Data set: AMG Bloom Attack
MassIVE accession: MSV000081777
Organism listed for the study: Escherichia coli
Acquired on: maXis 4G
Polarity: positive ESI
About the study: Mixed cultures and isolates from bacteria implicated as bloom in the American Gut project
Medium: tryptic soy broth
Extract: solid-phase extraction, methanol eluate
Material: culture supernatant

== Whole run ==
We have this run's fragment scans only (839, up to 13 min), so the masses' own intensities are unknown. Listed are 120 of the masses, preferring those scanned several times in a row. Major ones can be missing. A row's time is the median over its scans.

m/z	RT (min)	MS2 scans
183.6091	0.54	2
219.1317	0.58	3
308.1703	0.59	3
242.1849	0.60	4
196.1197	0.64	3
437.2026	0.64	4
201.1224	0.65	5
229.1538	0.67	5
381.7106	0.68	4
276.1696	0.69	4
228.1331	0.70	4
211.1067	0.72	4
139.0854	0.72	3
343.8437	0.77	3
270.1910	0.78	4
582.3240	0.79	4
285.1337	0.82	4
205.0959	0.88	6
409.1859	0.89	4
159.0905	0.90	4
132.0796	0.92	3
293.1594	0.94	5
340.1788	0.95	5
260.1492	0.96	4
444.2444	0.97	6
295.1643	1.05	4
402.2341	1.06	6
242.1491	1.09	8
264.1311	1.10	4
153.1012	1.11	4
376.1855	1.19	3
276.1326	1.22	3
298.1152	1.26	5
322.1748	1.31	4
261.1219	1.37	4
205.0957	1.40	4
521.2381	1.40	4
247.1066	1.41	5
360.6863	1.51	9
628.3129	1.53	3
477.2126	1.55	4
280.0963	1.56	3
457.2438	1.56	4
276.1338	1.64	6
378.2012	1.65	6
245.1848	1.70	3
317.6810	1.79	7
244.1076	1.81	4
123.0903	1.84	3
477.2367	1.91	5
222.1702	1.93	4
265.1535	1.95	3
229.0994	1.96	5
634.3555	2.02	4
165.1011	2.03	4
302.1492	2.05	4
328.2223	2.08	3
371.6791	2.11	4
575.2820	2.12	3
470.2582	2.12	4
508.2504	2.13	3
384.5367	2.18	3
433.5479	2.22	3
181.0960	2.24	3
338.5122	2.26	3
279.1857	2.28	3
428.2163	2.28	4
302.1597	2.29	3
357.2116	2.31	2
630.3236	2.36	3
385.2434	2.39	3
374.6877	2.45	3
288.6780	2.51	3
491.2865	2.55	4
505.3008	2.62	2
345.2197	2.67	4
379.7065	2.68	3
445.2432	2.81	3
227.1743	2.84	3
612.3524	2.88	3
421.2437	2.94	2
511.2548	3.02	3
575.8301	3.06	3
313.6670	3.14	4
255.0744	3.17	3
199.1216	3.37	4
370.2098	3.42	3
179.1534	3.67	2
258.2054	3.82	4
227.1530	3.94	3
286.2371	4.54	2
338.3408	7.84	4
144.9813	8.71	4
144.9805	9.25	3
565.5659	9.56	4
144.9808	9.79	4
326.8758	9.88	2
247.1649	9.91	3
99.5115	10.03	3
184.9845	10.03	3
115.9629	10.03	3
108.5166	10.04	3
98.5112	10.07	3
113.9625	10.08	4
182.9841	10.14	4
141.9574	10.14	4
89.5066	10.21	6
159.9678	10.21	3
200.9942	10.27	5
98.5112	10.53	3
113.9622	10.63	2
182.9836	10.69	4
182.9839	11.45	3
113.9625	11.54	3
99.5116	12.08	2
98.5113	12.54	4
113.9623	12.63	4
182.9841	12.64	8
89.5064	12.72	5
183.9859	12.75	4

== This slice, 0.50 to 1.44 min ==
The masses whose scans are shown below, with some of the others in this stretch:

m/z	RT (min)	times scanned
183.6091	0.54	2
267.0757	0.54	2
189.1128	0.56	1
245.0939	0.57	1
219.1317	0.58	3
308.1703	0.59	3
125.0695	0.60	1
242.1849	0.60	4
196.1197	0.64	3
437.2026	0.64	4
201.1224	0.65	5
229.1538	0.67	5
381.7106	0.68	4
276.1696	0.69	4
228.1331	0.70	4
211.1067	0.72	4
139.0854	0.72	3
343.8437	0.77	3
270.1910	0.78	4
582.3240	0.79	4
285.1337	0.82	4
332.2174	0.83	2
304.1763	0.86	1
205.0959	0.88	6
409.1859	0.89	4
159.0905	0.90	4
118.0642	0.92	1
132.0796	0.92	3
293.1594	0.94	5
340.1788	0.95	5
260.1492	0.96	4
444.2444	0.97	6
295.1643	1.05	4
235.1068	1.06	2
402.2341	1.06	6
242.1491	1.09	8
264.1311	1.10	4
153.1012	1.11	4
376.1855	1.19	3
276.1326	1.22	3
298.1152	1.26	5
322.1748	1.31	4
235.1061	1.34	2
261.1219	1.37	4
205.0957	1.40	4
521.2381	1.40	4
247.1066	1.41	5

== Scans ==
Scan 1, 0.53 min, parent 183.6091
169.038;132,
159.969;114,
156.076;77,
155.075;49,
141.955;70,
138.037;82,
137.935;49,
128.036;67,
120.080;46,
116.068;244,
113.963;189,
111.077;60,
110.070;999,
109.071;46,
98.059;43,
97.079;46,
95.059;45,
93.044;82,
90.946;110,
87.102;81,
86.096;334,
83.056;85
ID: Formula: undetermined. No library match.

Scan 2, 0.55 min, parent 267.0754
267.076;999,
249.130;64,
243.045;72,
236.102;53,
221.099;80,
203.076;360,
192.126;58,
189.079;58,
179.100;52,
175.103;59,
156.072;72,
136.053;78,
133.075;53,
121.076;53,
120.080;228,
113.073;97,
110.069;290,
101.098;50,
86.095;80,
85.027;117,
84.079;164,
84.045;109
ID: Ion C10H16N2NaO3S+, likely [M+Na]+ of C10H16N2O3S; structure open. Another ion of the same compound would help confirm this.
Peak assignments: 84.045 C4H6NO+; 84.079 C5H10N+; 85.027 C4H5O2+; 86.095 C5H12N+; 120.080 C8H10N+; 121.076 C7H9N2+; 133.075 C8H9N2+; 203.076 C9H12N2NaO2+ (loss of CH4OS); 267.076 C10H16N2NaO3S+ precursor

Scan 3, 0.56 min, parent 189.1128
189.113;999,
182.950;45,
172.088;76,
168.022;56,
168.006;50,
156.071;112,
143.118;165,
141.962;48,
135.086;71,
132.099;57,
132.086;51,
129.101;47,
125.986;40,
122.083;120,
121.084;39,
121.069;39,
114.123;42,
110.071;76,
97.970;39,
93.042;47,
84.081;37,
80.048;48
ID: Tentative composition C10H13N4+. A better scan would help confirm this.

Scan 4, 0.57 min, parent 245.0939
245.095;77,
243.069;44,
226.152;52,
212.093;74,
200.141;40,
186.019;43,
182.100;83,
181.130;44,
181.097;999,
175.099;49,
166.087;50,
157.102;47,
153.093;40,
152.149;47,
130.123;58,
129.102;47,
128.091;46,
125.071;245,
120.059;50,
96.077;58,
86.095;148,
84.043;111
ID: Comes out with scan 2, and together they fit one molecule, C10H16N2O3S, as [M+Na]+ there and [M+H]+ here. So this ion is probably C10H17N2O3S+.
Ranked candidates for C10H16N2O3S [M+H]+: 0.41 Cyclo(L-Pro-OMet), C[S+]([O-])CCC1NC(=O)C2CCCN2C1=O; 0.59 not listed
Peak assignments: 84.043 C4H6NO+; 86.095 C5H12N+; 125.071 C6H9N2O+; 129.102 C6H13N2O+; 130.123 C7H16NO+; 157.102 C9H17S+ (loss of CN2O3); 181.097 C9H13N2O2+ (loss of CH4OS); 186.019 C7H8NO3S+ (loss of C3H9N); 245.095 C10H17N2O3S+ precursor

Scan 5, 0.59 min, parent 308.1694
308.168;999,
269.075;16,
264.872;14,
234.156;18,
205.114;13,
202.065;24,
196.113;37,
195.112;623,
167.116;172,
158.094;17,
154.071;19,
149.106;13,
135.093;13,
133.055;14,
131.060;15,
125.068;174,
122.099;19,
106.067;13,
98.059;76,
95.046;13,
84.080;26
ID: Ion C14H22N5O3+, likely [M+H]+ of C14H21N5O3; structure open.
Peak assignments: 84.080 C5H10N+; 98.059 C5H8NO+; 167.116 C9H15N2O+; 195.112 C10H15N2O2+; 308.168 C14H22N5O3+ precursor

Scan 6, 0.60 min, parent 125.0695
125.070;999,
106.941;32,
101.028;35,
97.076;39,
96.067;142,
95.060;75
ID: Low-mass fragments fit 97.076 C5H9N2+, 95.060 C5H7N2+. Formula: undetermined. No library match.

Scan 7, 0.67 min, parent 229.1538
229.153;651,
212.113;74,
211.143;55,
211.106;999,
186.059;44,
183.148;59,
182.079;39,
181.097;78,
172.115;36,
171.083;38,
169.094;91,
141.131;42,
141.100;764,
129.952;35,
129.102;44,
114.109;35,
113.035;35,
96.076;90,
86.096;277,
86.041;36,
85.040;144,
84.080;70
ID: Ion C11H21N2O3+, likely [M+H]+ of C11H20N2O3; structure open.
Peak assignments: 84.080 C5H10N+; 85.040 C3H5N2O+; 86.096 C5H12N+; 129.102 C6H13N2O+; 141.100 C7H13N2O+ (loss of C4H8O2); 181.097 C9H13N2O2+; 183.148 C10H19N2O+ (loss of CH2O2); 211.143 C11H19N2O2+ (loss of H2O); 229.153 C11H21N2O3+ precursor

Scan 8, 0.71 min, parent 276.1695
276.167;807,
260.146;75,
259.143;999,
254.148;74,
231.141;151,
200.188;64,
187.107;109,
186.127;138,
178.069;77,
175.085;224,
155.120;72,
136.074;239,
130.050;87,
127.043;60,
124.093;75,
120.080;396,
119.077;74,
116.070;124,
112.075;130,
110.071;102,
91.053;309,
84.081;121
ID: Tentative composition C15H22N3O2+. A better scan would help confirm this.
Ranked candidates for C15H21N3O2 [M+H]+: 0.28 3-(4-aminobutyl)-6-benzylpiperazine-2,5-dione, NCCCCC1NC(=O)C(Cc2ccccc2)NC1=O; 0.72 not listed
Peak assignments: 84.081 C5H10N+; 91.053 C7H7+; 110.071 C5H8N3+; 112.075 C6H10NO+; 116.070 C5H10NO2+; 120.080 C8H10N+; 136.074 C8H10NO+; 175.085 C10H11N2O+; 186.127 C13H16N+ (loss of C2H6N2O2); 259.143 C15H19N2O2+ (loss of NH3); 276.167 C15H22N3O2+ precursor

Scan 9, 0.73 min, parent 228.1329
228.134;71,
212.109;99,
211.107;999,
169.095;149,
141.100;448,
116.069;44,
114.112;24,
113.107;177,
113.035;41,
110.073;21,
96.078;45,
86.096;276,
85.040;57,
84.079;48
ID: Ion C10H18N3O3+, likely [M+H]+ of C10H17N3O3; structure open.
Ranked candidates for C10H17N3O3 [M+H]+: 0.06 CC(C)CC1NC(=O)C(CC(N)=O)NC1=O; 0.04 Cordycedipeptide A, CCC(C)C1NC(=O)C(CC(N)=O)NC1=O; 0.90 not listed
Peak assignments: 84.079 C5H10N+; 85.040 C3H5N2O+; 86.096 C5H12N+; 96.078 C6H10N+; 113.035 C4H5N2O2+; 113.107 C6H13N2+; 116.069 C5H10NO2+; 141.100 C7H13N2O+ (loss of C3H5NO2); 169.095 C8H13N2O2+ (loss of C2H5NO); 211.107 C10H15N2O3+ (loss of NH3); 228.134 C10H18N3O3+ precursor

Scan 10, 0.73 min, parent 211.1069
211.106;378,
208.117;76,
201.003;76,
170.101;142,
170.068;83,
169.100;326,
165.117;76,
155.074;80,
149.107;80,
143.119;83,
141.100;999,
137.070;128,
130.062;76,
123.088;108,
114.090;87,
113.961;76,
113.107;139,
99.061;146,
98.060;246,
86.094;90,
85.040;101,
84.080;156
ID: Comes out with scan 9, and the two masses fit one molecule, C10H17N3O3, as [M+H]+ there and [M+H-NH3]+ here. The ion is then C10H15N2O3+.
Ranked candidates for C10H14N2O3 [M+H]+: 0.11 1-acetyl-3-(2-methylpropylidene)piperazine-2,5-dione, CC(=O)N1CC(=O)NC(=CC(C)C)C1=O; 0.89 not listed
Peak assignments: 84.080 C5H10N+; 85.040 C3H5N2O+; 98.060 C5H8NO+; 113.107 C6H13N2+ (loss of C4H2O3); 114.090 C6H12NO+ (loss of C4H3NO2); 137.070 C7H9N2O+ (loss of C3H6O2); 141.100 C7H13N2O+ (loss of C3H2O2); 149.107 C9H13N2+ (loss of CH2O3); 211.106 C10H15N2O3+ precursor

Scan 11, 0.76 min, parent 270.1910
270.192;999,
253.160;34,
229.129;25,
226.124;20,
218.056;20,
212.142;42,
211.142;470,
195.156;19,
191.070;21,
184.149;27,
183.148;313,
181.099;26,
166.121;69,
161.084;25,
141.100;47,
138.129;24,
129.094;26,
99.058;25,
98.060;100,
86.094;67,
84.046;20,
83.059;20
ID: [M+H]+ of C12H23N5O2; a weak lead is cyclo(L-Leu-Arg), CC(C)CC1NC(=O)C(CCCNC(=N)N)NC1=O or something close to it.
Peak assignments: 83.059 C4H7N2+; 98.060 C5H8NO+; 141.100 C7H13N2O+; 166.121 C10H16NO+; 183.148 C10H19N2O+ (loss of C2H5N3O); 211.142 C11H19N2O2+ (loss of CH5N3); 270.192 C12H24N5O2+ precursor

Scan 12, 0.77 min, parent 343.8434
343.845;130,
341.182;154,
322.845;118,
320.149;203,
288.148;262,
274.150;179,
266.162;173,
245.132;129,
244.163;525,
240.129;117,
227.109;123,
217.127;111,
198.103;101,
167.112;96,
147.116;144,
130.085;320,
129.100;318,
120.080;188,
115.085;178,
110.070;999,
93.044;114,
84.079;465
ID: Low-mass fragments fit 115.085 C5H11N2O+, 84.079 C5H10N+. Commonly read as 84.079 (lysine or pipecolate immonium), though other structures fit. Formula: undetermined. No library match.

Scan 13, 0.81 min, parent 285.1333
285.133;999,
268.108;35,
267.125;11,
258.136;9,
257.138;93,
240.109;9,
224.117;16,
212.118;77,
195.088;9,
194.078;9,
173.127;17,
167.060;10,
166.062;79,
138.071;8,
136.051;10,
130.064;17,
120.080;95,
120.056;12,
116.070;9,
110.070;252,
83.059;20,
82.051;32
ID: Tentative composition C15H17N4O2+.
Peak assignments: 83.059 C4H7N2+; 110.070 C5H8N3+; 120.080 C8H10N+; 130.064 C9H8N+; 212.118 C13H14N3+ (loss of C2H3NO2); 224.117 C14H14N3+ (loss of CH3NO2); 257.138 C14H17N4O+ (loss of CO); 268.108 C15H14N3O2+ (loss of NH3); 285.133 C15H17N4O2+ precursor

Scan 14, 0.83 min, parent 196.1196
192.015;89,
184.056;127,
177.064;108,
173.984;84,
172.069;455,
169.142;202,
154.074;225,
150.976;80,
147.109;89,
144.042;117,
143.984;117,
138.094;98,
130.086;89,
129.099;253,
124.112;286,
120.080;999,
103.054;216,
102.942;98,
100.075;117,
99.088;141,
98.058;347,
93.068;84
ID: Low-mass fragments fit 124.112 C8H14N+, 120.080 C8H10N+. Commonly read as 120.080 (phenylalanine immonium), though other structures fit. Formula: undetermined. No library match.

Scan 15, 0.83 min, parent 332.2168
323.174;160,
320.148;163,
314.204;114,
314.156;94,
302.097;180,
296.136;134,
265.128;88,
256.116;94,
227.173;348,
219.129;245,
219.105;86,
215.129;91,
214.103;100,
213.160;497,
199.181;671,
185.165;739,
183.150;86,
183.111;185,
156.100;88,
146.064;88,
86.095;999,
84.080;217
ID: Ion C15H30N3O5+, likely [M+H]+ of C15H29N3O5; structure open. A better scan would help confirm this.
Peak assignments: 84.080 C5H10N+; 86.095 C5H12N+; 156.100 C8H14NO2+; 183.111 C9H15N2O2+; 185.165 C10H21N2O+; 199.181 C11H23N2O+; 213.160 C11H21N2O2+; 227.173 C12H23N2O2+; 314.204 C15H28N3O4+ (loss of H2O)

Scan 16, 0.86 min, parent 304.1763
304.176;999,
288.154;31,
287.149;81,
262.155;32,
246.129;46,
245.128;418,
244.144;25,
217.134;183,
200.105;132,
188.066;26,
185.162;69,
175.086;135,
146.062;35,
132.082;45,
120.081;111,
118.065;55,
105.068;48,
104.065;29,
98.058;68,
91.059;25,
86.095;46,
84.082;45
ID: Tentative composition C15H22N5O2+.
Ranked candidates for C15H21N5O2 [M+H]+: 0.38 N=C(N)NCCCC1NC(=O)C(Cc2ccccc2)NC1=O; 0.62 not listed
Peak assignments: 84.082 C5H10N+; 86.095 C5H12N+; 98.058 C5H8NO+; 105.068 C8H9+; 118.065 C8H8N+; 120.081 C8H10N+; 175.086 C10H11N2O+; 200.105 C13H14NO+; 217.134 C13H17N2O+ (loss of C2H5N3O); 244.144 C14H18N3O+ (loss of CH4N2O); 245.128 C14H17N2O2+ (loss of CH5N3); 262.155 C14H20N3O2+ (loss of CH2N2); 287.149 C15H19N4O2+ (loss of NH3); 304.176 C15H22N5O2+ precursor

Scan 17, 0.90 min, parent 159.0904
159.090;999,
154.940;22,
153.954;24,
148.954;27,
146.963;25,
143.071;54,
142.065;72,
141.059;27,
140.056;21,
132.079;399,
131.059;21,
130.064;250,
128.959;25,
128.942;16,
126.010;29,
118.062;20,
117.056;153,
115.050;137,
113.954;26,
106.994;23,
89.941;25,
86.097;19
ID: Composition C10H11N2+; not identified further. A better scan would help confirm this.
Ranked candidates: 0.15 1,2,3,4-tetrahydropyrrolo[2,3-b]indole, c1ccc2c3c([nH]c2c1)NCC3 as [M+H]+; 0.03 2-amino-1-(1H-indol-3-yl)ethanol, NCC(O)c1c[nH]c2ccccc12 as [M+H-H2O]+; 0.82 not listed
Peak assignments: 130.064 C9H8N+ (loss of CH3N); 131.059 C8H7N2+ (loss of C2H4); 132.079 C9H10N+ (loss of HCN); 142.065 C10H8N+ (loss of NH3); 159.090 C10H11N2+ precursor

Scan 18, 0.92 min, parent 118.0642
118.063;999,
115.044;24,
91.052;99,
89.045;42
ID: Composition C8H8N+; not identified further. A better scan would help confirm this.
Peak assignments: 91.052 C7H7+ (loss of HCN); 118.063 C8H8N+ precursor

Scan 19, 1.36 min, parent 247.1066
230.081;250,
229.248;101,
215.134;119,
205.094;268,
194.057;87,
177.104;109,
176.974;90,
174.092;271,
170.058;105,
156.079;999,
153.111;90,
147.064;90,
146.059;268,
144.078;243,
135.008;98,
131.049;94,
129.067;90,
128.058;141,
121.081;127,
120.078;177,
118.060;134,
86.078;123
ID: Tentative composition C13H15N2O3+.
Ranked candidates for C13H14N2O3 [M+H]+: 0.07 Hyrtioreticulin C, CC1NC(C(=O)O)Cc2c[nH]c3ccc(O)c1c23; 0.04 4-[5-(aminomethyl)-2-oxo-3H-indol-1-yl]but-2-enoic acid, NCc1ccc2c(c1)CC(=O)N2CC=CC(=O)O; 0.04 NC1CCc2cccc3c2N(C1=O)C(C(=O)O)C3; 0.85 not listed
Peak assignments: 131.049 C9H7O+; 144.078 C10H10N+; 146.059 C9H8NO+; 156.079 C11H10N+ (loss of C2H5NO3); 170.058 C11H8NO+ (loss of C2H7NO2); 194.057 C13H8NO+ (loss of 2 H2O + NH3); 205.094 C11H13N2O2+ (loss of C2H2O); 230.081 C13H12NO3+ (loss of NH3)

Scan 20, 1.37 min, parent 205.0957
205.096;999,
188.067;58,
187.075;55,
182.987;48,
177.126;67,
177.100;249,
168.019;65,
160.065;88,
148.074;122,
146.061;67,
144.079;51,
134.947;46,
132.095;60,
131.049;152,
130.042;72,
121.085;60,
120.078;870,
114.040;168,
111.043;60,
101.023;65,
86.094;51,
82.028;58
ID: Tentative composition C11H13N2O2+.
Ranked candidates for C11H14N2O3 [M+H-H2O]+: 0.26 Glycyl-phenylalanine, NCC(=O)NC(Cc1ccccc1)C(=O)O; 0.74 not listed
Peak assignments: 82.028 C4H4NO+; 111.043 C6H7O2+ (loss of C5H6N2); 120.078 C8H10N+ (loss of C3H3NO2); 131.049 C9H7O+ (loss of C2H6N2O); 144.079 C10H10N+ (loss of CH3NO2); 148.074 C9H10NO+ (loss of C2H3NO); 177.100 C10H13N2O+ (loss of CO); 205.096 C11H13N2O2+ precursor

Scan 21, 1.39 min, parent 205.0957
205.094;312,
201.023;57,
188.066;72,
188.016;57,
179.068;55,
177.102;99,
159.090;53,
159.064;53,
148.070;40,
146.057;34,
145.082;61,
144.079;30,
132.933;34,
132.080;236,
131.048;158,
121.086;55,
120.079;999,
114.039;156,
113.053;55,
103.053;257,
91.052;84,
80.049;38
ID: [M+H]+ of C11H12N2O2; a weak lead is O=C1CNC(=O)C(Cc2ccccc2)N1 or something close to it.
Peak assignments: 103.053 C8H7+; 120.079 C8H10N+ (loss of C3H3NO2); 131.048 C9H7O+ (loss of C2H6N2O); 132.080 C9H10N+ (loss of C2H3NO2); 159.090 C10H11N2+ (loss of CH2O2); 177.102 C10H13N2O+ (loss of CO); 205.094 C11H13N2O2+ precursor

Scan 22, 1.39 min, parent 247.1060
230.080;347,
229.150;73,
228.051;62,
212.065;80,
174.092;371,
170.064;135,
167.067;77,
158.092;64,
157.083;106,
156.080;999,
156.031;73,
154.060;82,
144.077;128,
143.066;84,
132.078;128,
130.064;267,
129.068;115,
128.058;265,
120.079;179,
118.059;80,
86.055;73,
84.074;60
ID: Ion C13H15N2O3+, likely [M+H]+ of C13H14N2O3; structure open. A better scan would help confirm this.
Ranked candidates for C13H14N2O3 [M+H]+: 0.34 O=C(O)C1Cc2c([nH]c3ccccc23)C(CO)N1; 0.07 3-(3-acetylindol-3-yl)-2-aminopropanoic acid, CC(=O)C1(CC(N)C(=O)O)C=Nc2ccccc21; 0.06 2-amino-5-(1H-indol-3-yl)-4-oxopentanoic acid, NC(CC(=O)Cc1c[nH]c2ccccc12)C(=O)O; 0.05 N-Acetyltryptophan, CC(=O)NC(Cc1c[nH]c2ccccc12)C(=O)O; 0.48 not listed
Peak assignments: 120.079 C8H10N+; 129.068 C10H9+; 130.064 C9H8N+; 156.080 C11H10N+ (loss of C2H5NO3); 167.067 C9H11O3+ (loss of C4H4N2); 230.080 C13H12NO3+ (loss of NH3)

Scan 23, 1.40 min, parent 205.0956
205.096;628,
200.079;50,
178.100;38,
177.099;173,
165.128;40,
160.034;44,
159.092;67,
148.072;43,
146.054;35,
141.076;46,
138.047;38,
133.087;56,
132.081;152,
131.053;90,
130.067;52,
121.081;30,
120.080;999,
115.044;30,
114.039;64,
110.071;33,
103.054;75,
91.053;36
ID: [M+H]+ of C11H12N2O2; a weak lead is O=C1CNC(=O)C(Cc2ccccc2)N1 or something close to it.
Peak assignments: 103.054 C8H7+; 120.080 C8H10N+ (loss of C3H3NO2); 132.081 C9H10N+ (loss of C2H3NO2); 159.092 C10H11N2+ (loss of CH2O2); 177.099 C10H13N2O+ (loss of CO); 205.096 C11H13N2O2+ precursor

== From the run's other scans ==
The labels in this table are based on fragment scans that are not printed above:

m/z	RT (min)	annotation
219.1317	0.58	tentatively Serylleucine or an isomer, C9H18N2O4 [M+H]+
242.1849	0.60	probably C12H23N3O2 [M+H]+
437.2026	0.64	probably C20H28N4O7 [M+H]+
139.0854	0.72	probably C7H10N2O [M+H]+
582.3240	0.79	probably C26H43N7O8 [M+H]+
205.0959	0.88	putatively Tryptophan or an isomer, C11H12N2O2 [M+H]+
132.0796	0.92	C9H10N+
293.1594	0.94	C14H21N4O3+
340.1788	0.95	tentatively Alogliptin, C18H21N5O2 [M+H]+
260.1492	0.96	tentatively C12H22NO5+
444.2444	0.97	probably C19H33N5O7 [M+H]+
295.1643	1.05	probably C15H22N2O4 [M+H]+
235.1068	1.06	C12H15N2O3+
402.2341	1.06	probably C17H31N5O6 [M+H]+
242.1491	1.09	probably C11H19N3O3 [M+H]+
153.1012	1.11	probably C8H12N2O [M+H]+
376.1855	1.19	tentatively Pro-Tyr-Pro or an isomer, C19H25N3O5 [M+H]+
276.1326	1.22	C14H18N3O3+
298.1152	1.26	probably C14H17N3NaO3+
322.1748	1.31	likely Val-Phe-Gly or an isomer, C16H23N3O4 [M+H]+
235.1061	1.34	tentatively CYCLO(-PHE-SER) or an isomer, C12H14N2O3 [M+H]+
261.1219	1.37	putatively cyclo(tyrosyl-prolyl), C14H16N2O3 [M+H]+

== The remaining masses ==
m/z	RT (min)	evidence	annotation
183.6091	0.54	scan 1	unassigned
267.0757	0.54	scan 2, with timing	probably [M+Na]+ of the molecule that gives 245.0939 (C10H16N2O3S)
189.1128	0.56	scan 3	tentatively C10H13N4+
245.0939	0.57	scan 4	probably C10H16N2O3S [M+H]+
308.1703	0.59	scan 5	probably C14H21N5O3 [M+H]+
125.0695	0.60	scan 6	unassigned
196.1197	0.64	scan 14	unassigned
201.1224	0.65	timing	probably [M+H-H2O]+ of the molecule that gives 219.1317 (tentatively Serylleucine or an isomer)
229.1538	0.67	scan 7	probably C11H20N2O3 [M+H]+
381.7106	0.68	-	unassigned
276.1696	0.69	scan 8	tentatively C15H22N3O2+
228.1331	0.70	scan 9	probably C10H17N3O3 [M+H]+
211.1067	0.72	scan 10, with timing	probably [M+H-NH3]+ of the molecule that gives 228.1331 (C10H17N3O3)
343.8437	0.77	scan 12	unassigned
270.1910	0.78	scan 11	tentatively cyclo(L-Leu-Arg) or an isomer, C12H23N5O2 [M+H]+
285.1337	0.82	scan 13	tentatively C15H17N4O2+
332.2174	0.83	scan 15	probably C15H29N3O5 [M+H]+
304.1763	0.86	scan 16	tentatively C15H22N5O2+
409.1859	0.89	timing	probably [2M+H]+ of the molecule that gives 205.0959 (putatively Tryptophan or an isomer)
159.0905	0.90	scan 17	probably C10H11N2+
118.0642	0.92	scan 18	probably C8H8N+
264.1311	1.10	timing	probably [M+Na]+ of the molecule that gives 242.1491 (C11H19N3O3)
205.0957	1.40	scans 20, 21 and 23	tentatively O=C1CNC(=O)C(Cc2ccccc2)N1 or an isomer, C11H12N2O2 [M+H]+
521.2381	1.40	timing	probably [2M+H]+ of the molecule that gives 261.1219 (putatively cyclo(tyrosyl-prolyl))
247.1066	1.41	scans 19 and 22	probably C13H14N2O3 [M+H]+

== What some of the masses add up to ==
- At 0.57 min, 2 masses probably come from one molecule, C10H16N2O3S: 245.0939 [M+H]+ and 267.0757 [M+Na]+.
- At 0.58 min, 2 masses probably come from one molecule, tentatively Serylleucine or an isomer (C9H18N2O4): 219.1317 [M+H]+ and 201.1224 [M+H-H2O]+.
- At 0.70 min, 2 masses probably come from one molecule, C10H17N3O3: 228.1331 [M+H]+ and 211.1067 [M+H-NH3]+.
- At 0.88 min, 2 masses probably come from one molecule, putatively Tryptophan or an isomer (C11H12N2O2): 205.0959 [M+H]+ and 409.1859 [2M+H]+.
- At 1.09 min, 2 masses probably come from one molecule, C11H19N3O3: 242.1491 [M+H]+ and 264.1311 [M+Na]+.
- At 1.37 min, 2 masses probably come from one molecule, putatively cyclo(tyrosyl-prolyl) (C14H16N2O3): 261.1219 [M+H]+ and 521.2381 [2M+H]+.